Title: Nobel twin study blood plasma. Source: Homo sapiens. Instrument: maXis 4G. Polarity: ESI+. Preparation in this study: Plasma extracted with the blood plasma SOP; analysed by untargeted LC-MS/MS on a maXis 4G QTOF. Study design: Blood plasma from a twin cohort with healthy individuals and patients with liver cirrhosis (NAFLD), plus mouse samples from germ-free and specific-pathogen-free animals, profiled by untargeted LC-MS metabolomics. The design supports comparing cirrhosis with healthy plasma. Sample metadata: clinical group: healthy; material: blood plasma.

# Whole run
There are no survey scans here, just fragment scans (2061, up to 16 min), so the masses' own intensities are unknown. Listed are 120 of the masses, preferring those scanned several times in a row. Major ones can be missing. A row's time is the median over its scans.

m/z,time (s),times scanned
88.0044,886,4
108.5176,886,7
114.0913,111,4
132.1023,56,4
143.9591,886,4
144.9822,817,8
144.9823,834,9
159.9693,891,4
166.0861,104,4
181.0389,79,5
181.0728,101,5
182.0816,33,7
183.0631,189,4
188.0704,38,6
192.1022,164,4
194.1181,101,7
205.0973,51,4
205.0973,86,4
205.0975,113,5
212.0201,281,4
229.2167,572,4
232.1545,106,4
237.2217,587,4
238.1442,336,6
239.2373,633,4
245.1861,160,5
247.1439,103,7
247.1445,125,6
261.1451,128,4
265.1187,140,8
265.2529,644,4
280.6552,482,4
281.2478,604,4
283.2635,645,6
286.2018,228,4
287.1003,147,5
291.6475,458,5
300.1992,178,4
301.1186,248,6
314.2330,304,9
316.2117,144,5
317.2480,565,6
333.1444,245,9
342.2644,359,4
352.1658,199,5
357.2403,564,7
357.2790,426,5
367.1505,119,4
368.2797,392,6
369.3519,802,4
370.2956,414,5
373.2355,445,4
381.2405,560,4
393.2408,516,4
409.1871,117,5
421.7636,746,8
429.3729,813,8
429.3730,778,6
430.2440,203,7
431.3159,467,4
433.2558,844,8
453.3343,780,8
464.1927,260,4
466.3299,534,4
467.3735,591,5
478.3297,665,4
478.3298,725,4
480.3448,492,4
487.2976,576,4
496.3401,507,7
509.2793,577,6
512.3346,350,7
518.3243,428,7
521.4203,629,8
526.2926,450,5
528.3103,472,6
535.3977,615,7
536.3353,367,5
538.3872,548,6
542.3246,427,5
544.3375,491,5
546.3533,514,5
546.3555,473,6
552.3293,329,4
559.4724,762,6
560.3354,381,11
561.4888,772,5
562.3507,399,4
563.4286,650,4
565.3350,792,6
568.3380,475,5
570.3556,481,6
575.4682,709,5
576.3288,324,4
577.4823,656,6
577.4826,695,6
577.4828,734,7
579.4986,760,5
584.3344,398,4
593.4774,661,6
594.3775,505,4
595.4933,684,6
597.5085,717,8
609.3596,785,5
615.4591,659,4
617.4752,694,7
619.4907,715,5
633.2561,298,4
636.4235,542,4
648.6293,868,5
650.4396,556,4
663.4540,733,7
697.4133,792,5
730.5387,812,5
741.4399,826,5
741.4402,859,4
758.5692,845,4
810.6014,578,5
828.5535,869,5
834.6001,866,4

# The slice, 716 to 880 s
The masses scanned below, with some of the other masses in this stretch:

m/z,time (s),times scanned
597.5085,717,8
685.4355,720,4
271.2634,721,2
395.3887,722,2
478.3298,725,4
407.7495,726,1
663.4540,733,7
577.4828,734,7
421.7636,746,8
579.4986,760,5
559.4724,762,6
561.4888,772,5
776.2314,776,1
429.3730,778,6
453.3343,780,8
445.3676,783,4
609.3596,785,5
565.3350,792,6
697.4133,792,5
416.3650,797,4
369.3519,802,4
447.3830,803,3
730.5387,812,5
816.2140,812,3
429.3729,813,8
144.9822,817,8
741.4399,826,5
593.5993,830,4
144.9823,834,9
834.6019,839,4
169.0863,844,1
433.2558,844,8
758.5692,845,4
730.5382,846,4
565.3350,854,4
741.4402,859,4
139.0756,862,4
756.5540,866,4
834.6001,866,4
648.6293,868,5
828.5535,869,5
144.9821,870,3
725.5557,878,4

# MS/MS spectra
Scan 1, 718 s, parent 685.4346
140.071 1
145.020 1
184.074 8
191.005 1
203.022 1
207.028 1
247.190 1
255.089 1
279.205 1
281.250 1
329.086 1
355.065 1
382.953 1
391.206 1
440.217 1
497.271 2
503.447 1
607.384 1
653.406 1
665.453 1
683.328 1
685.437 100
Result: Low-mass fragments fit 140.071 C7H10NO2+.

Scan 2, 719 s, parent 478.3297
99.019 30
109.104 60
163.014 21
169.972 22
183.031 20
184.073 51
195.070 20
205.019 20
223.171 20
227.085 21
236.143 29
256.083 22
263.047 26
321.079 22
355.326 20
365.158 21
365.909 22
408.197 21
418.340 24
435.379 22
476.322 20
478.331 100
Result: Tentative composition C24H49NO6P+. This scan alone may not settle the call.

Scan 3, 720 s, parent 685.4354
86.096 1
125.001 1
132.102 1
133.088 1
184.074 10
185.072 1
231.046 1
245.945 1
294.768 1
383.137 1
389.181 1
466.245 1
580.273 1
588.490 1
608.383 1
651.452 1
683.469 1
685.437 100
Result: Low-mass fragments fit 132.102 C6H14NO2+, 86.096 C5H12N+.

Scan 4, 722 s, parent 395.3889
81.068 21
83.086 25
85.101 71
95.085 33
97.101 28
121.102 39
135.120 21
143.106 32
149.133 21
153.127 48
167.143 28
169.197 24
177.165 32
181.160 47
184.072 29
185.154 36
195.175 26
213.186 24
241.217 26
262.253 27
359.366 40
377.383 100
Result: Likely formula C26H50O2 ([M+H]+, ion C26H51O2+).
Annotated peaks: 83.086: C6H11+; 85.101: C6H13+; 95.085: C7H11+; 97.101: C7H13+; 121.102: C9H13+; 143.106: C8H15O2+; 149.133: C11H17+; 153.127: C10H17O+; 167.143: C11H19O+; 177.165: C13H21+; 185.154: C11H21O2+; 195.175: C13H23O+; 213.186: C13H25O2+; 241.217: C15H29O2+

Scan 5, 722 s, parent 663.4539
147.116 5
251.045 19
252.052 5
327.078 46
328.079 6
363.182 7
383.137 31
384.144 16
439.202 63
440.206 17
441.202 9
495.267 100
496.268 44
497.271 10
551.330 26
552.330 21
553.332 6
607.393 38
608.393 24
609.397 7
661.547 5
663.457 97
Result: [M+H]+ of C42H63O4P; probably Tris(2,4-di-tert-butylphenyl)phosphate, CC(C)(C)c1ccc(OP(=O)(Oc2ccc(C(C)(C)C)cc2C(C)(C)C)Oc2ccc(C(C)(C)C)cc2C(C)(C)C)c(C(C)(C)C)c1 or a near isomer.

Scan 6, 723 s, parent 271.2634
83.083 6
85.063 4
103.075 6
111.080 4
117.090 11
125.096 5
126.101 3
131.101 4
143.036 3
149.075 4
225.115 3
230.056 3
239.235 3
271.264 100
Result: Likely formula C17H34O2 ([M+H]+, ion C17H35O2+).

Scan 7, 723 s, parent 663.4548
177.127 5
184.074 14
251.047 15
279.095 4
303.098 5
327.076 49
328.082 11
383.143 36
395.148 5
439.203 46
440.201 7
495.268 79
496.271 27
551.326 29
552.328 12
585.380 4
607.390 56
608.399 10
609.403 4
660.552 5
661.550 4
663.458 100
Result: [M+H]+ of C42H63O4P; best candidate, uncertain: Tris(2,4-di-tert-butylphenyl)phosphate, CC(C)(C)c1ccc(OP(=O)(Oc2ccc(C(C)(C)C)cc2C(C)(C)C)Oc2ccc(C(C)(C)C)cc2C(C)(C)C)c(C(C)(C)C)c1. Class: Organic phosphoric acids and derivatives.
Annotated peaks: 177.127: C12H17O+; 251.047: C12H12O4P+; 439.203: C26H32O4P+; 495.268: C30H40O4P+; 607.390: C38H56O4P+ loss of C4H8; 608.399: C38H57O4P+•; 663.458: C42H64O4P+ precursor
Possible structures for C42H63O4P [M+H]+ (probability): Tris(2,4-di-tert-butylphenyl)phosphate, CC(C)(C)c1ccc(OP(=O)(Oc2ccc(C(C)(C)C)cc2C(C)(C)C)Oc2ccc(C(C)(C)C)cc2C(C)(C)C)c(C(C)(C)C)c1 0.55; not listed 0.45

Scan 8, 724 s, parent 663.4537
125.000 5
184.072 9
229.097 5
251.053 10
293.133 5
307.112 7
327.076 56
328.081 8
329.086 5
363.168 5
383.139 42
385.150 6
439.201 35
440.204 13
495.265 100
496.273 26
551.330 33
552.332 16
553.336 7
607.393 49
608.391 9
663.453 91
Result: [M+H]+ of C42H63O4P; best candidate, uncertain: Tris(2,4-di-tert-butylphenyl)phosphate, CC(C)(C)c1ccc(OP(=O)(Oc2ccc(C(C)(C)C)cc2C(C)(C)C)Oc2ccc(C(C)(C)C)cc2C(C)(C)C)c(C(C)(C)C)c1. Class: Organic phosphoric acids and derivatives.
Annotated peaks: 125.000: C2H6O4P+; 293.133: C23H17+; 307.112: C23H15O+; 495.265: C30H40O4P+; 496.273: C30H41O4P+•; 551.330: C34H48O4P+; 607.393: C38H56O4P+ loss of C4H8; 663.453: C42H64O4P+ precursor
Possible structures for C42H63O4P [M+H]+ (probability): Tris(2,4-di-tert-butylphenyl)phosphate, CC(C)(C)c1ccc(OP(=O)(Oc2ccc(C(C)(C)C)cc2C(C)(C)C)Oc2ccc(C(C)(C)C)cc2C(C)(C)C)c(C(C)(C)C)c1 0.55; not listed 0.45

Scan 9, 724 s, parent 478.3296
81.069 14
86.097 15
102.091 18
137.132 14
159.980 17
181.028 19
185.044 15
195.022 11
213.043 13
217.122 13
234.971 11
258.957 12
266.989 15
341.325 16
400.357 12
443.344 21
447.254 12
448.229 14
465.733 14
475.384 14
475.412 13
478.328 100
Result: Tentative composition C24H49NO6P+. This scan alone may not settle the call.

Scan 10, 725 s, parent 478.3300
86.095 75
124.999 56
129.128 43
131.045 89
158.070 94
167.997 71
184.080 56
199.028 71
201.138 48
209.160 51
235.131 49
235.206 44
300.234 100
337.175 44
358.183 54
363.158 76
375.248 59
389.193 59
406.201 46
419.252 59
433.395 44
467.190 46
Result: Low-mass fragments fit 129.128 C8H17O+.

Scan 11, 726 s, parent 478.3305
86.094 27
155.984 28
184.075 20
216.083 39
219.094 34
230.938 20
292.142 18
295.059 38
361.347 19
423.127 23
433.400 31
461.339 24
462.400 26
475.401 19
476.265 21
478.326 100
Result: Tentative composition C24H49NO6P+. This scan alone may not settle the call.

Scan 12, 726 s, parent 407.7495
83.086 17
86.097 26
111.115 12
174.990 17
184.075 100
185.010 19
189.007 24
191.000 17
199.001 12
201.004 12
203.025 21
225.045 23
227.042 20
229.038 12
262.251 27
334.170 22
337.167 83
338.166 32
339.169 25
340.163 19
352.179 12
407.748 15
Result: Low-mass fragments fit 83.086 C6H11+.

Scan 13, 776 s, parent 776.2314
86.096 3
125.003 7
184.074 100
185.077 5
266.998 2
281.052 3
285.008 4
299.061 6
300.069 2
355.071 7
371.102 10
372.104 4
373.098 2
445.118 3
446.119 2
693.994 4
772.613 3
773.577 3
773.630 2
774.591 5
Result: Reads as siloxane background ion. This scan alone may not settle the call.

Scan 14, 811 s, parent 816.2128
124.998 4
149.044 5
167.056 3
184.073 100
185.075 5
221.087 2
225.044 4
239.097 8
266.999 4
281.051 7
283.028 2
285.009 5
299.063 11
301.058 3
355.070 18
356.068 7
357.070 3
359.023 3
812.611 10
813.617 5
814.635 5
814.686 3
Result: Reads as siloxane background ion. This scan alone may not settle the call.

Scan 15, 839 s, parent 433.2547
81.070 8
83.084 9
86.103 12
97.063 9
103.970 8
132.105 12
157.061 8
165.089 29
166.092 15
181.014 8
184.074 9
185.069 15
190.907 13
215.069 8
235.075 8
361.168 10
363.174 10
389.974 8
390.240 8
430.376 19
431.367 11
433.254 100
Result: Low-mass fragments fit 157.061 C6H9N2O3+, 81.070 C6H9+.

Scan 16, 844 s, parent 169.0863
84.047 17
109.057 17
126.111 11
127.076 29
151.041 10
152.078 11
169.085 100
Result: Tentative composition C9H13O3+. This scan alone may not settle the call.

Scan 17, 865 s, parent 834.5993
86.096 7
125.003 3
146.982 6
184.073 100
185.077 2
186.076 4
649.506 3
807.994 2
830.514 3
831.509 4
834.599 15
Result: A weak lead: PC 40:6, C48H84NO8P, [M+H]+. This scan alone may not settle the call.
Annotated peaks: 86.096: C5H12N+; 184.073: C5H15NO4P+; 834.599: C48H85NO8P+ precursor

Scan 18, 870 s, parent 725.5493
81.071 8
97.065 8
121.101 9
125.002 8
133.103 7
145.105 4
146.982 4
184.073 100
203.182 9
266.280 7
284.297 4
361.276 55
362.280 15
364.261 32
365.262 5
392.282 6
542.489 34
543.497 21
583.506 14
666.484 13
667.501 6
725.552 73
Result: Low-mass fragments fit 121.101 C9H13+, 97.065 C6H9O+, 81.071 C6H9+.

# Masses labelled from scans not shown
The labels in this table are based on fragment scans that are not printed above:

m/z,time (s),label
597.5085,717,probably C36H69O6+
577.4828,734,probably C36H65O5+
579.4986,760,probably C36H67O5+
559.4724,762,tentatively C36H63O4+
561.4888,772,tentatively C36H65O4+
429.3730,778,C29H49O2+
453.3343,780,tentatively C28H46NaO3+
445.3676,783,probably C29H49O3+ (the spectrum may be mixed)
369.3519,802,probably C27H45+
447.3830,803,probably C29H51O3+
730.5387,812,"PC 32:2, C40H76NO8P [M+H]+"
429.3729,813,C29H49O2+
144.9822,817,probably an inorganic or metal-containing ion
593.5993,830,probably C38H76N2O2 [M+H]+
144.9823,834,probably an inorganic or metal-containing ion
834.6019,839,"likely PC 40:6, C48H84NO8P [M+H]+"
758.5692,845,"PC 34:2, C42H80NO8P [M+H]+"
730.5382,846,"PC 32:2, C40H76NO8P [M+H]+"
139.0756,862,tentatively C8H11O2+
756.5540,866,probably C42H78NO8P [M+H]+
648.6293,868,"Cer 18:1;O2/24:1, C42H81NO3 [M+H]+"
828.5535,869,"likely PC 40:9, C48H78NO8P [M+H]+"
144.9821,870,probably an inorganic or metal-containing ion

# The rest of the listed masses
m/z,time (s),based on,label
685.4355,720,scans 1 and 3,no label
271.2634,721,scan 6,probably C17H34O2 [M+H]+
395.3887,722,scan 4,probably C26H50O2 [M+H]+
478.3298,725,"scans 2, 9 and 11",tentatively C24H49NO6P+
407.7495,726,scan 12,no label
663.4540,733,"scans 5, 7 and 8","likely Tris(2,4-di-tert-butylphenyl)phosphate or an isomer, C42H63O4P [M+H]+, usually a lab contaminant"
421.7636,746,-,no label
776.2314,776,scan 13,probably a siloxane background ion
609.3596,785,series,"probably a PEG-type polymer or detergent, one of a series 44.026 Da apart in neutral mass"
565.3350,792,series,"probably a PEG-type polymer or detergent, one of a series 44.026 Da apart in neutral mass"
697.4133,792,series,"probably a PEG-type polymer or detergent, one of a series 44.026 Da apart in neutral mass"
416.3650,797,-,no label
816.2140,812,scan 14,probably a siloxane background ion
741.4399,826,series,"probably a PEG-type polymer or detergent, one of a series 44.026 Da apart in neutral mass"
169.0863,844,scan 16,tentatively C9H13O3+
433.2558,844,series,"probably a PEG-type polymer or detergent, one of a series 44.026 Da apart in neutral mass"
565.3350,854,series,"probably a PEG-type polymer or detergent, one of a series 44.026 Da apart in neutral mass"
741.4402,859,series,"probably a PEG-type polymer or detergent, one of a series 44.026 Da apart in neutral mass"
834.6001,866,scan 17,"tentatively PC 40:6, C48H84NO8P [M+H]+"
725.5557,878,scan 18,no label